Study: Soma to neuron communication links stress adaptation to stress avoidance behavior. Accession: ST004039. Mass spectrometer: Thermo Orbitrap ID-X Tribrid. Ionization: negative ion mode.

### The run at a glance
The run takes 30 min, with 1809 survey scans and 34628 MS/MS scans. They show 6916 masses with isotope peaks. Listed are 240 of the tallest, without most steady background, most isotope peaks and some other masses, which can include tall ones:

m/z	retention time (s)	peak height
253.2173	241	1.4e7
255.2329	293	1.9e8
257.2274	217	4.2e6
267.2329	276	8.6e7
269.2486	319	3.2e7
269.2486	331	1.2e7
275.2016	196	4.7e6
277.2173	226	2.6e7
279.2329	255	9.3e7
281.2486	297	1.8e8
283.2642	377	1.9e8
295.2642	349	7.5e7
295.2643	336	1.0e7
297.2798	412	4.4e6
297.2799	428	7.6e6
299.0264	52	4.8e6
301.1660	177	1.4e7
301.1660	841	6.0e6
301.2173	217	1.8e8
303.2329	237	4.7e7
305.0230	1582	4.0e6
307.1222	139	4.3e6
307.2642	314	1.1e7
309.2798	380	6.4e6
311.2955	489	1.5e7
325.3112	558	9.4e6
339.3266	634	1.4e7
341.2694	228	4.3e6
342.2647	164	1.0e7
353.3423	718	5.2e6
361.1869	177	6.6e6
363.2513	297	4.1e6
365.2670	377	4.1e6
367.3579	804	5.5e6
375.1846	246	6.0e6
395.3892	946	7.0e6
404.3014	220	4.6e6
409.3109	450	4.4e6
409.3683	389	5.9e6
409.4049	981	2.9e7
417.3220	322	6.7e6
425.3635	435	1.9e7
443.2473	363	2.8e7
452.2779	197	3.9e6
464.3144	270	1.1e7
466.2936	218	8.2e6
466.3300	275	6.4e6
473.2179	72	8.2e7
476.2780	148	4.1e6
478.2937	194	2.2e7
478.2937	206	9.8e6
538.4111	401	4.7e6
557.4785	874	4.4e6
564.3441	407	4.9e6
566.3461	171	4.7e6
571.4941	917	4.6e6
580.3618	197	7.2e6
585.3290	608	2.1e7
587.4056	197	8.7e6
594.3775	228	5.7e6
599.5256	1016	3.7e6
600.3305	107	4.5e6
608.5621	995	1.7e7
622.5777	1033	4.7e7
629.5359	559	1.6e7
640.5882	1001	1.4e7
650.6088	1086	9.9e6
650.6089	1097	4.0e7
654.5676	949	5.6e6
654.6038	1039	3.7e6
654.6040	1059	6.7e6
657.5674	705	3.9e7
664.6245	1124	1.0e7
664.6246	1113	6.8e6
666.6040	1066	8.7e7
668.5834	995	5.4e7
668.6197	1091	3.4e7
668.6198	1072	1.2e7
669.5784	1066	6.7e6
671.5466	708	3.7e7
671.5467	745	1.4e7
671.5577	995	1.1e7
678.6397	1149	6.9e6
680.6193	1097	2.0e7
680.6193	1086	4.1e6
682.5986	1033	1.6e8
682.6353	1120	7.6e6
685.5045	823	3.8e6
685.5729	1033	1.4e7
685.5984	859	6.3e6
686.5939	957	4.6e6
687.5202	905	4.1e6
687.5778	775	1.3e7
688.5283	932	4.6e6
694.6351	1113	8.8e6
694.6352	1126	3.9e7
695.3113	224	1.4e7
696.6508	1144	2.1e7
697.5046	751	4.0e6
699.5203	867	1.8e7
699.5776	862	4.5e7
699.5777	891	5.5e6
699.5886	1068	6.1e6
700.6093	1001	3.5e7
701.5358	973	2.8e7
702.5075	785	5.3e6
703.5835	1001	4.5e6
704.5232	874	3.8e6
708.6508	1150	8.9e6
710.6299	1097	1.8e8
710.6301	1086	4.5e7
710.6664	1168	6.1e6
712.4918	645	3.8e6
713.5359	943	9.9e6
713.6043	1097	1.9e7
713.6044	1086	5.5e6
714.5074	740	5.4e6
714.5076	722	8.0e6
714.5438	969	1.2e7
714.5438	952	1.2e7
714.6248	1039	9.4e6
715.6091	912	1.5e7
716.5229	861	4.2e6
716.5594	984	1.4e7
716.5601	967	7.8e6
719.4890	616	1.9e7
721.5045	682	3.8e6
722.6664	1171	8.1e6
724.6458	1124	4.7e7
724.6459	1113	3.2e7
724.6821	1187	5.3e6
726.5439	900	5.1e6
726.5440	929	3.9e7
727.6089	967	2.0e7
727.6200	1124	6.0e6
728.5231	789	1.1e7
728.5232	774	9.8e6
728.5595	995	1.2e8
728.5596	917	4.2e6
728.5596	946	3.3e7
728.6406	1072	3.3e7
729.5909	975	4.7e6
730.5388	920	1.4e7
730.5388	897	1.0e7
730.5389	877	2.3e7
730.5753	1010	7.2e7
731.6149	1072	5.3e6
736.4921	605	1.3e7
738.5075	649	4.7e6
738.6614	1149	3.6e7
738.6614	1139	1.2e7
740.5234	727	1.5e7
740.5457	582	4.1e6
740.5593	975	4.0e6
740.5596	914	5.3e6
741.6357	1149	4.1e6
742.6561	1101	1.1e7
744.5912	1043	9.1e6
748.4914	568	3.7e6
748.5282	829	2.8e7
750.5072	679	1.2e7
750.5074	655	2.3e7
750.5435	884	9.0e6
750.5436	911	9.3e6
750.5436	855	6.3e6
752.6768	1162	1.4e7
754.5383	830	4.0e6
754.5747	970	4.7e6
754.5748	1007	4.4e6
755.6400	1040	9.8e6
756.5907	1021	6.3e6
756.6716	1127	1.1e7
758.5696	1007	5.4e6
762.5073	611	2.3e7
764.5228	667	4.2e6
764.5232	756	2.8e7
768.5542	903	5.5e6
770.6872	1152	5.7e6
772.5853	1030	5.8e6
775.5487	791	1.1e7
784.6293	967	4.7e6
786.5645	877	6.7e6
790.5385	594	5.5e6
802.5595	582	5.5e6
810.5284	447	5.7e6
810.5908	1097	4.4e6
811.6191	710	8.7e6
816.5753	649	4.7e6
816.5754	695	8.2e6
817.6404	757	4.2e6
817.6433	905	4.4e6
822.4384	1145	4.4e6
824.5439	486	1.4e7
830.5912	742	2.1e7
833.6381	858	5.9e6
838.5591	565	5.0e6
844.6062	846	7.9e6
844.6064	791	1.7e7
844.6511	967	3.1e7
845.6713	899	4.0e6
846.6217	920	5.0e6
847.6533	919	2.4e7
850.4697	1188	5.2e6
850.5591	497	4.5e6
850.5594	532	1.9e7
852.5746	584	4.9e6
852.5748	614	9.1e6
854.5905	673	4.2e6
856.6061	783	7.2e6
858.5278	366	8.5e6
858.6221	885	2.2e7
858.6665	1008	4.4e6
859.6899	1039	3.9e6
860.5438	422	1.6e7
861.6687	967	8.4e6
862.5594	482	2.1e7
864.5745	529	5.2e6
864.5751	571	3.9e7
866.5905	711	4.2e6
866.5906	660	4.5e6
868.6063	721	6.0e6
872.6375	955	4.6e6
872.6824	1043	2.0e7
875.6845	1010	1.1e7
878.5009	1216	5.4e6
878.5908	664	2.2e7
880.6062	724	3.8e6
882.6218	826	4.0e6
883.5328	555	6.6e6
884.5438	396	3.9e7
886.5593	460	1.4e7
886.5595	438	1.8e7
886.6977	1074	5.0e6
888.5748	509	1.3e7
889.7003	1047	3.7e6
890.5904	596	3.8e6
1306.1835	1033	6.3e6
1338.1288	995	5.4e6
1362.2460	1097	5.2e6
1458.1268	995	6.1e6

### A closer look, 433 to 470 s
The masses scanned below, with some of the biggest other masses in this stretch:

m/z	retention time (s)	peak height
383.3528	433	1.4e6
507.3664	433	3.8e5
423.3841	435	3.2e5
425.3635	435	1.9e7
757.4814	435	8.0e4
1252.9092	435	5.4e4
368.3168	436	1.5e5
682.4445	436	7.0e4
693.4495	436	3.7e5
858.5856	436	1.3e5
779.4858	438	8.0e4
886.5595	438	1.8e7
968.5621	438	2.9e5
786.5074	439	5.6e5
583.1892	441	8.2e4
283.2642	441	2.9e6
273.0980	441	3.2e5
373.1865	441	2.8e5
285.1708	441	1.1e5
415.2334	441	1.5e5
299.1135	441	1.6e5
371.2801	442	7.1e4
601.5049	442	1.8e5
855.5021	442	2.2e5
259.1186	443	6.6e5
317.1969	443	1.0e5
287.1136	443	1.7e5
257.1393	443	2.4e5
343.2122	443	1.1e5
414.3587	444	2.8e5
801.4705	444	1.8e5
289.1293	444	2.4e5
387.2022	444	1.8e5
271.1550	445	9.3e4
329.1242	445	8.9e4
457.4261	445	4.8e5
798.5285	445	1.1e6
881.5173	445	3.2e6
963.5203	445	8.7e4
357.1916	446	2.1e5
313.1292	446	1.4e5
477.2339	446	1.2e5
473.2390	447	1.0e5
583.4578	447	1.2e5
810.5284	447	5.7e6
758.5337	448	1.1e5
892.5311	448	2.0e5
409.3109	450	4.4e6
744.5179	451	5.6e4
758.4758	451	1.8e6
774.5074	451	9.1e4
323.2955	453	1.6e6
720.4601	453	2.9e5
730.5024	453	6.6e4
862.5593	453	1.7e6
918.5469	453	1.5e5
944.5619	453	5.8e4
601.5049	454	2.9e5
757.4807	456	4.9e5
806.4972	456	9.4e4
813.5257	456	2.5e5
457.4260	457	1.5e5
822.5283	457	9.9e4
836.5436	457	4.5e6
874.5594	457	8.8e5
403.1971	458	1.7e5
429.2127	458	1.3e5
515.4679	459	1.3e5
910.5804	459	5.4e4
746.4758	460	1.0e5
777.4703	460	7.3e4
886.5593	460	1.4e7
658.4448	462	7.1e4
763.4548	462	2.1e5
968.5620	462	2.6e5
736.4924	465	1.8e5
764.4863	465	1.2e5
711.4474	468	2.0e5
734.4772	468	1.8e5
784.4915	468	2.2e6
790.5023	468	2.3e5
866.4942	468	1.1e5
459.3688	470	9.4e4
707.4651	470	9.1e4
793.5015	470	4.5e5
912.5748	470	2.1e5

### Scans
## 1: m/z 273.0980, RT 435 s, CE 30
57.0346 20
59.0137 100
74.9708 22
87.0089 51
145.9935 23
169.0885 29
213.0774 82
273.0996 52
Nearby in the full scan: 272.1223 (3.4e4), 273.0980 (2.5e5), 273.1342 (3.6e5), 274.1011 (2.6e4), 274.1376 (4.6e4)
Ion formula C12H17O7-; adduct and structure open.
Peaks: 273.0996 C12H17O7- (precursor); 213.0774 C10H13O5- (C2H4O2 lost); 87.0089 C3H3O3- (C9H14O4 lost); 59.0137 C2H3O2-; 57.0346 C3H5O-

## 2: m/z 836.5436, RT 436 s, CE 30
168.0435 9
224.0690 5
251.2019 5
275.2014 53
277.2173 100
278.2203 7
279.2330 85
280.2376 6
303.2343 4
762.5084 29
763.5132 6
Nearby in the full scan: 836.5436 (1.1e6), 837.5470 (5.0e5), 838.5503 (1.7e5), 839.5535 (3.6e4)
Fragments are those of a phosphatidylcholine. Mass fits PC 36:6, C44H76NO8P, as [M+CH3COO]-.
Peaks: 762.5084 C43H73NO8P- (C3H6O2 lost); 279.2330 C18H31O2-; 277.2173 C18H29O2-; 275.2014 C18H27O2-; 251.2019 C16H27O2-; 224.0690 C7H15NO5P-; 168.0435 C4H11NO4P-

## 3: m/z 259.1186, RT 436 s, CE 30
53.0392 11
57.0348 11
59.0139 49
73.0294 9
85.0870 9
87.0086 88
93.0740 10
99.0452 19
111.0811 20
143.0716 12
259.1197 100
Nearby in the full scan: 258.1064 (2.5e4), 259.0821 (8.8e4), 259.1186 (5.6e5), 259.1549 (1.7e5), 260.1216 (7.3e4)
Ion formula C12H19O6-; adduct and structure open.
Peaks: 259.1197 C12H19O6- (precursor); 143.0716 C7H11O3- (C5H8O3 lost); 111.0811 C7H11O- (C5H8O5 lost); 99.0452 C5H7O2- (C7H12O4 lost); 87.0086 C3H3O3- (C9H16O3 lost); 73.0294 C3H5O2- (C9H14O4 lost); 59.0139 C2H3O2-; 57.0348 C3H5O-; 53.0392 C4H5-

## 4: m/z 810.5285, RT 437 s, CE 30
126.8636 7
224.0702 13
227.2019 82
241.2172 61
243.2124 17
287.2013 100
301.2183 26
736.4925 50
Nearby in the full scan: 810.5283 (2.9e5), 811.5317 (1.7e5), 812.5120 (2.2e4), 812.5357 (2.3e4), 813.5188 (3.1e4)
Level 3: PC 34:5 | C42H74NO8P | [M+CH3COO]-.
Peaks: 736.4925 C41H71NO8P- (C3H6O2 lost); 301.2183 C20H29O2-; 287.2013 C19H27O2-; 243.2124 C18H27-; 241.2172 C15H29O2-; 227.2019 C14H27O2-; 224.0702 C7H15NO5P-

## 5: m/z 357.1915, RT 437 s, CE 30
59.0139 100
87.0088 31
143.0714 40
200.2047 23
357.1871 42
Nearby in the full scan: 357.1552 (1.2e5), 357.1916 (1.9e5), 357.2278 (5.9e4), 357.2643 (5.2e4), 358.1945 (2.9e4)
Ion formula C18H29O7-; adduct and structure open.
Peaks: 143.0714 C7H11O3-; 87.0088 C3H3O3-; 59.0139 C2H3O2-

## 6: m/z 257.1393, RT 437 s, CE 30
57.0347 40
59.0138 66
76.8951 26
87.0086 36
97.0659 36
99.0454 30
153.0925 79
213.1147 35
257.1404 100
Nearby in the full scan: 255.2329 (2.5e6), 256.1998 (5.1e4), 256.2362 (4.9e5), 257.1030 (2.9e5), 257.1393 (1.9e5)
Ion formula C13H21O5-; adduct and structure open.
Peaks: 257.1404 C13H21O5- (precursor); 153.0925 C9H13O2- (C4H8O3 lost); 99.0454 C5H7O2- (C8H14O3 lost); 97.0659 C6H9O- (C7H12O4 lost); 87.0086 C3H3O3- (C10H18O2 lost); 59.0138 C2H3O2- (C11H18O3 lost); 57.0347 C3H5O-

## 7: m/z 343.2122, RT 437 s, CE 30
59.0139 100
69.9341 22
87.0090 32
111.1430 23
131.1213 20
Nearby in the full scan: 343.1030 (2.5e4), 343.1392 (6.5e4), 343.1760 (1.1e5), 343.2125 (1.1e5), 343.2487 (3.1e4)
Ion formula C18H31O6-; adduct and structure open.
Peaks: 87.0090 C3H3O3-; 59.0139 C2H3O2-

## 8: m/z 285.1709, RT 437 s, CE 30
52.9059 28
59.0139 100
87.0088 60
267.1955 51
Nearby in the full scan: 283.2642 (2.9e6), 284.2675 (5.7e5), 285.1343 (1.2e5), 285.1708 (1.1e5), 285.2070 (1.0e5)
Tentative composition C15H25O5-. The spectrum may be mixed.
Peaks: 87.0088 C3H3O3- (C12H22O2 lost); 59.0139 C2H3O2-

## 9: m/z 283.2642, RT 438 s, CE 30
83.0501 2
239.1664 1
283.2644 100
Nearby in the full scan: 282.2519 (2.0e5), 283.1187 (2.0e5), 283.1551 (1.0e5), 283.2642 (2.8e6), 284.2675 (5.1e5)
Ion formula C18H35O2-; adduct and structure open. This scan alone may not settle the call.
Peaks: 283.2644 C18H35O2- (precursor); 83.0501 C5H7O-

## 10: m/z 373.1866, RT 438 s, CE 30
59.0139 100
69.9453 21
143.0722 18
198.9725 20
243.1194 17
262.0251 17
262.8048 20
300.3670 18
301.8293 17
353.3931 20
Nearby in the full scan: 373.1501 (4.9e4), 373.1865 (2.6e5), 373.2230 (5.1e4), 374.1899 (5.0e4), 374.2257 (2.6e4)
Tentative composition C18H29O8-. Some main peaks are unassigned, so the spectrum may be mixed.

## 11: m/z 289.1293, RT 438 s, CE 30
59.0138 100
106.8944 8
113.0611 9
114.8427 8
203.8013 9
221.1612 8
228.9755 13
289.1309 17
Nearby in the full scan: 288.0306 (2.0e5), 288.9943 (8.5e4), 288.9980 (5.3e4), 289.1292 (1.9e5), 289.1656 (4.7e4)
Ion formula C13H21O7-; adduct and structure open. This scan alone may not settle the call. The spectrum may be mixed.
Peaks: 289.1309 C13H21O7- (precursor); 113.0611 C6H9O2- (C7H12O5 lost); 59.0138 C2H3O2-

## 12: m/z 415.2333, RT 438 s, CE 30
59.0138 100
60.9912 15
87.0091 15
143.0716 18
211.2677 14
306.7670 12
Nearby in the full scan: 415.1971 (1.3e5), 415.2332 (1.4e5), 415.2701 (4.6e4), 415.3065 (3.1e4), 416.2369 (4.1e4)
Ion formula C21H35O8-; adduct and structure open.
Peaks: 143.0716 C7H11O3-; 87.0091 C3H3O3-; 59.0138 C2H3O2-

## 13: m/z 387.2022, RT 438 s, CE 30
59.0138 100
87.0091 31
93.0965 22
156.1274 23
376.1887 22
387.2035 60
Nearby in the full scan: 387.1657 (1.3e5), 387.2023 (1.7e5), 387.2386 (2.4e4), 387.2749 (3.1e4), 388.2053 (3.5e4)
Ion formula C19H31O8-; adduct and structure open.
Peaks: 387.2035 C19H31O8- (precursor); 87.0091 C3H3O3-; 59.0138 C2H3O2-

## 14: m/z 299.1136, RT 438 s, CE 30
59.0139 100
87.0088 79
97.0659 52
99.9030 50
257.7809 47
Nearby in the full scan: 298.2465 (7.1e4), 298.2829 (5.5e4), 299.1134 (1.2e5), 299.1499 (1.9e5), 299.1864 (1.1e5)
Tentative composition C14H19O7-. The spectrum may be mixed.
Peaks: 97.0659 C6H9O-; 87.0088 C3H3O3-; 59.0139 C2H3O2-

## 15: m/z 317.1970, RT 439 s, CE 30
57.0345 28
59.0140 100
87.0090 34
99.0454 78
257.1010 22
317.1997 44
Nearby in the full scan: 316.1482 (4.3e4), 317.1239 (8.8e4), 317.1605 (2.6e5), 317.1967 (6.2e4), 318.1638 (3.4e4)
Ion formula C16H29O6-; adduct and structure open.
Peaks: 317.1997 C16H29O6- (precursor); 99.0454 C5H7O2-; 87.0090 C3H3O3-; 59.0140 C2H3O2-; 57.0345 C3H5O-

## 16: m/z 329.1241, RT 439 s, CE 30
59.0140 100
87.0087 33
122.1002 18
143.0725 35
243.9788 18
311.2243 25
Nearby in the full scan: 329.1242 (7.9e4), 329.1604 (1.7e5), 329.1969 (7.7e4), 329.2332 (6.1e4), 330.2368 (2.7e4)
Tentative composition C15H21O8-. This scan alone may not settle the call. The spectrum may be mixed.
Peaks: 87.0087 C3H3O3-; 59.0140 C2H3O2-

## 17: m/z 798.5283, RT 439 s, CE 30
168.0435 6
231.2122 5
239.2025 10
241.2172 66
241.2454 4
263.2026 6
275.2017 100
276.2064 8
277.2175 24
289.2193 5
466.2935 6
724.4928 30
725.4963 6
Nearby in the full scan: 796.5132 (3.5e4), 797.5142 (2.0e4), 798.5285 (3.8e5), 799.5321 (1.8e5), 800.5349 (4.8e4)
PC 15:0_18:4, C41H74NO8P, [M+CH3COO]-; phosphatidylcholine by its class-specific fragments.
Peaks: 724.4928 C40H71NO8P- (C3H6O2 lost); 466.2935 C22H45NO7P-; 277.2175 C18H29O2-; 275.2017 C18H27O2-; 263.2026 C17H27O2-; 241.2172 C15H29O2-; 239.2025 C15H27O2-; 231.2122 C17H27-; 168.0435 C4H11NO4P-

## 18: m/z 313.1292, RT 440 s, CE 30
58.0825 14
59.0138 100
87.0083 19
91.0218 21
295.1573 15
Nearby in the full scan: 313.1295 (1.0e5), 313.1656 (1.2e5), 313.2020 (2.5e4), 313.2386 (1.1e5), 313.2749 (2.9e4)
Tentative composition C15H21O7-. The spectrum may be mixed.
Peaks: 87.0083 C3H3O3-; 59.0138 C2H3O2-

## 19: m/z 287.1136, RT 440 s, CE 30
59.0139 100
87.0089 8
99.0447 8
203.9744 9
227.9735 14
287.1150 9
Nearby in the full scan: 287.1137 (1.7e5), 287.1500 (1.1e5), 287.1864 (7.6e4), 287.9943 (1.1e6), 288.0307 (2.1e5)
Tentative composition C13H19O7-. The spectrum may be mixed.
Peaks: 287.1150 C13H19O7- (precursor); 99.0447 C5H7O2- (C8H12O5 lost); 87.0089 C3H3O3-; 59.0139 C2H3O2-

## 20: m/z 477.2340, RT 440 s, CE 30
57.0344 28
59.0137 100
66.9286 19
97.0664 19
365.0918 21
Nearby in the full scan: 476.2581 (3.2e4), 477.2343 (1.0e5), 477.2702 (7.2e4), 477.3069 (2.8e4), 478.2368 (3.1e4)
Tentative composition C22H37O11-. The spectrum may be mixed.
Peaks: 97.0664 C6H9O-; 59.0137 C2H3O2-; 57.0344 C3H5O-

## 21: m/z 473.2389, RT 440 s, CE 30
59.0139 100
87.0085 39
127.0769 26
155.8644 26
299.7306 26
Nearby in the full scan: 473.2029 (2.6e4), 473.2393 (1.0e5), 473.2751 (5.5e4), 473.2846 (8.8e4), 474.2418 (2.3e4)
Tentative composition C23H37O10-. The spectrum may be mixed.
Peaks: 127.0769 C7H11O2-; 87.0085 C3H3O3-; 59.0139 C2H3O2-

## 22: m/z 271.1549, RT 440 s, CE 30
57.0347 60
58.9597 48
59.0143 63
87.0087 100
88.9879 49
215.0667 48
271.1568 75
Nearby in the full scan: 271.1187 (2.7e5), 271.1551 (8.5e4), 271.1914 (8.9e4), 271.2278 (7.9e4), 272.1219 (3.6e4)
Tentative composition C14H23O5-. The spectrum may be mixed.
Peaks: 271.1568 C14H23O5- (precursor); 88.9879 C2HO4- (C12H22O lost); 87.0087 C3H3O3- (C11H20O2 lost); 59.0143 C2H3O2-; 57.0347 C3H5O-

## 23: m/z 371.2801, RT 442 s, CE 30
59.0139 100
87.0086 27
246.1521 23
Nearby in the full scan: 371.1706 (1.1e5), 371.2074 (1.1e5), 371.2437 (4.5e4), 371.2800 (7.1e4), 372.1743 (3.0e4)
Tentative composition C21H39O5-. The spectrum may be mixed.
Peaks: 87.0086 C3H3O3-; 59.0139 C2H3O2-

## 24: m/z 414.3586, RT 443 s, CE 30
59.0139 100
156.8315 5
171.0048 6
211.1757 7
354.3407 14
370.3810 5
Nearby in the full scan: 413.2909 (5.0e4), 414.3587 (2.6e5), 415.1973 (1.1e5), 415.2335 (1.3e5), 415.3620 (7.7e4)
Tentative composition C24H48NO4-.
Peaks: 59.0139 C2H3O2-

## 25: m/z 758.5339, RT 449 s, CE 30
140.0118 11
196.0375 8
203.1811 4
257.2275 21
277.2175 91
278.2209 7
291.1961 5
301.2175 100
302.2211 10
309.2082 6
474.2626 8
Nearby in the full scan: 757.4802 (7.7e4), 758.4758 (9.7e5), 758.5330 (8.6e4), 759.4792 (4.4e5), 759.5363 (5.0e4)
Tentative composition C41H77NO9P-. The spectrum may be mixed.
Peaks: 474.2626 C23H41NO7P-; 301.2175 C20H29O2-; 291.1961 C18H27O3-; 277.2175 C18H29O2-; 257.2275 C19H29-; 203.1811 C15H23-; 196.0375 C5H11NO5P-; 140.0118 C2H7NO4P-

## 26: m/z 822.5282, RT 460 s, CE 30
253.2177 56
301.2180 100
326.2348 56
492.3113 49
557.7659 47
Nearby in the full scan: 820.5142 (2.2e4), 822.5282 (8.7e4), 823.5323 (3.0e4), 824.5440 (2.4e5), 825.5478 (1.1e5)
Probably PC 36:6, C44H76NO8P, as [M+HCOO]-.
Peaks: 301.2180 C20H29O2-; 253.2177 C16H29O2-

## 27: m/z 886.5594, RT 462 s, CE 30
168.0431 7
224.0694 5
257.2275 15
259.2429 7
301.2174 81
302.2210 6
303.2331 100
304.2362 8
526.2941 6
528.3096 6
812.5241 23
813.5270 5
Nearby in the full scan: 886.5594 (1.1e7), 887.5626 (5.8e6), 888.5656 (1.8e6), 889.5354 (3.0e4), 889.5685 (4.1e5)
PC 20:4_20:5, C48H78NO8P, [M+CH3COO]-; phosphatidylcholine by its class-specific fragments. Chain lengths come from the fragments; sn-positions and double-bond positions are open.
Peaks: 812.5241 C47H75NO8P- (C3H6O2 lost); 528.3096 C27H47NO7P-; 526.2941 C27H45NO7P-; 303.2331 C20H31O2-; 301.2174 C20H29O2-; 259.2429 C19H31-; 257.2275 C19H29-; 224.0694 C7H15NO5P-; 168.0431 C4H11NO4P-

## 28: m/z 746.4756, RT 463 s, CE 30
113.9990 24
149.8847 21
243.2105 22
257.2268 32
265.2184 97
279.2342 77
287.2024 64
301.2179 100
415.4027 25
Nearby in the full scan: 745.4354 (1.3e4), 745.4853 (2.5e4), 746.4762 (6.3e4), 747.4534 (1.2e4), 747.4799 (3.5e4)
Tentative composition C42H69NO8P-.
Peaks: 301.2179 C20H29O2-; 287.2024 C19H27O2-; 257.2268 C19H29-

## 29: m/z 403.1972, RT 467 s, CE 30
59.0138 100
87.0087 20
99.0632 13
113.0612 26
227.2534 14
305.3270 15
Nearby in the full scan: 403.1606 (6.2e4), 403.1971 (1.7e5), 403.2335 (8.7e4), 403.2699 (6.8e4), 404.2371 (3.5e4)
Tentative composition C19H31O9-. The spectrum may be mixed.
Peaks: 113.0612 C6H9O2-; 87.0087 C3H3O3-; 59.0138 C2H3O2-

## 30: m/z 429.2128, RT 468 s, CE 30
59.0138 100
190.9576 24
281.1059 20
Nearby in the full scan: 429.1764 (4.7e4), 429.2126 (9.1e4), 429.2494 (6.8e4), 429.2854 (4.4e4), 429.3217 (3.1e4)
Ion formula C21H33O9-; adduct and structure open. This scan alone may not settle the call. The spectrum may be mixed.
Peaks: 59.0138 C2H3O2-

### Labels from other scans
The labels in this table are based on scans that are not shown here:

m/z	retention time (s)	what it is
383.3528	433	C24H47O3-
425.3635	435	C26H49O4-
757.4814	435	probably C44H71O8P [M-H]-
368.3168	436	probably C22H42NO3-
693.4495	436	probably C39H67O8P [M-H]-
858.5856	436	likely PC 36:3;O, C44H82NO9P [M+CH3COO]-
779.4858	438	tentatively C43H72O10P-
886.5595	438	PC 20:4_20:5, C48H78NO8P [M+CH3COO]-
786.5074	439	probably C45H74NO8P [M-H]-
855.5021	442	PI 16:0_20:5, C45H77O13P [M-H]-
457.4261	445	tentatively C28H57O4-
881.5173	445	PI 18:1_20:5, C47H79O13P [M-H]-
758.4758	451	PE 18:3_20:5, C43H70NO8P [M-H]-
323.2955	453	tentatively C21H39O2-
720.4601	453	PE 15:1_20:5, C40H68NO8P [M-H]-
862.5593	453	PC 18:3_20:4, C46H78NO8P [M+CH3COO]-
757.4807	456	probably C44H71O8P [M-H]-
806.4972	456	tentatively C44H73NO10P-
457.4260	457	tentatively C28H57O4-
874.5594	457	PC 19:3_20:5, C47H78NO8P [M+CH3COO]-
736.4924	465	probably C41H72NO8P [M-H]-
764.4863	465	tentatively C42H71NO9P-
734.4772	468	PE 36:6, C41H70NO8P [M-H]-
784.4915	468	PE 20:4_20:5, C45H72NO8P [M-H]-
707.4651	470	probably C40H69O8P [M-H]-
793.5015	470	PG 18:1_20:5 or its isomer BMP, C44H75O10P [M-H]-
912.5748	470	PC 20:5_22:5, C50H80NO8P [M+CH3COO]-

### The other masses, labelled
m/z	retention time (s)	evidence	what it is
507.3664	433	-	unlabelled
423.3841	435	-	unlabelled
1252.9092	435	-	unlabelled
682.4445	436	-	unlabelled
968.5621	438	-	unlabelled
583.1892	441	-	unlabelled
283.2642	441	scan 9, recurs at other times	probably C18H35O2- (perhaps background, or a peak's tail)
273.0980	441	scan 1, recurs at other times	C12H17O7- (perhaps background, or a peak's tail)
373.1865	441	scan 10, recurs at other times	tentatively C18H29O8- (the spectrum may be mixed) (perhaps background, or a peak's tail)
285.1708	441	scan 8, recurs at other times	tentatively C15H25O5- (the spectrum may be mixed) (perhaps background, or a peak's tail)
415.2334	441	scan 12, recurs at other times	C21H35O8- (perhaps background, or a peak's tail)
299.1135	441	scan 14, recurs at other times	tentatively C14H19O7- (the spectrum may be mixed) (perhaps background, or a peak's tail)
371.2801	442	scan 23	tentatively C21H39O5- (the spectrum may be mixed)
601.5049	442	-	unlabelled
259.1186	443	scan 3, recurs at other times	C12H19O6- (perhaps background, or a peak's tail)
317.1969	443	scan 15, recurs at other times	C16H29O6- (perhaps background, or a peak's tail)
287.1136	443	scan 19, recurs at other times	tentatively C13H19O7- (the spectrum may be mixed) (perhaps background, or a peak's tail)
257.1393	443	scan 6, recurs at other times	C13H21O5- (perhaps background, or a peak's tail)
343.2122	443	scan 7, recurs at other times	C18H31O6- (perhaps background, or a peak's tail)
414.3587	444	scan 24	tentatively C24H48NO4-
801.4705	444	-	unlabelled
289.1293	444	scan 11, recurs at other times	probably C13H21O7- (the spectrum may be mixed) (perhaps background, or a peak's tail)
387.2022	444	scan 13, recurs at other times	C19H31O8- (perhaps background, or a peak's tail)
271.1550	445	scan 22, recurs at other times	tentatively C14H23O5- (the spectrum may be mixed) (perhaps background, or a peak's tail)
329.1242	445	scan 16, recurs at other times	tentatively C15H21O8- (the spectrum may be mixed) (perhaps background, or a peak's tail)
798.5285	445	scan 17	PC 15:0_18:4, C41H74NO8P [M+CH3COO]-
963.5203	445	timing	probably [M-H+CH3COONa]- of the molecule that gives 881.5173 (PI 18:1_20:5)
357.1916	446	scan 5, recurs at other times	C18H29O7- (perhaps background, or a peak's tail)
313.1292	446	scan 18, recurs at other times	tentatively C15H21O7- (the spectrum may be mixed) (perhaps background, or a peak's tail)
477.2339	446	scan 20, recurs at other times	tentatively C22H37O11- (the spectrum may be mixed) (perhaps background, or a peak's tail)
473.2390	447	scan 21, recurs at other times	tentatively C23H37O10- (the spectrum may be mixed) (perhaps background, or a peak's tail)
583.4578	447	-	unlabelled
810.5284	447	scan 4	PC 34:5, C42H74NO8P [M+CH3COO]-
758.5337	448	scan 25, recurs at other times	tentatively C41H77NO9P- (the spectrum may be mixed) (perhaps background, or a peak's tail)
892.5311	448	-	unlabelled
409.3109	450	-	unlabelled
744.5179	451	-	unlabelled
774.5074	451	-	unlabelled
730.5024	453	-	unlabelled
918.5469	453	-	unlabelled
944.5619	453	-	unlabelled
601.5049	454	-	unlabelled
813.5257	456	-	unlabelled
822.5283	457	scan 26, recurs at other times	likely PC 36:6, C44H76NO8P [M+HCOO]- (perhaps background, or a peak's tail)
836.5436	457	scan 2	PC 36:6, C44H76NO8P [M+CH3COO]-
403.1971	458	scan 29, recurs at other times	tentatively C19H31O9- (the spectrum may be mixed) (perhaps background, or a peak's tail)
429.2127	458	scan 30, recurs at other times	probably C21H33O9- (the spectrum may be mixed) (perhaps background, or a peak's tail)
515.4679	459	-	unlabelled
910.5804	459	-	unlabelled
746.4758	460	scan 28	tentatively C42H69NO8P-
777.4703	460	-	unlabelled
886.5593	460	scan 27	PC 20:4_20:5, C48H78NO8P [M+CH3COO]-
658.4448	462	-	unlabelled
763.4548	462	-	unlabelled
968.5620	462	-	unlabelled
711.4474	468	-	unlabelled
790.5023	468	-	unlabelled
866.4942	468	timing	probably [M-H+CH3COONa]- of the molecule that gives 784.4915 (PE 20:4_20:5)
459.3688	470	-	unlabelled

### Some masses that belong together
- At 445 s, 2 masses probably come from one molecule, PI 18:1_20:5 (C47H79O13P): 881.5173 [M-H]- and 963.5203 [M-H+CH3COONa]-.
- At 468 s, 2 masses probably come from one molecule, PE 20:4_20:5 (C45H72NO8P): 784.4915 [M-H]- and 866.4942 [M-H+CH3COONa]-.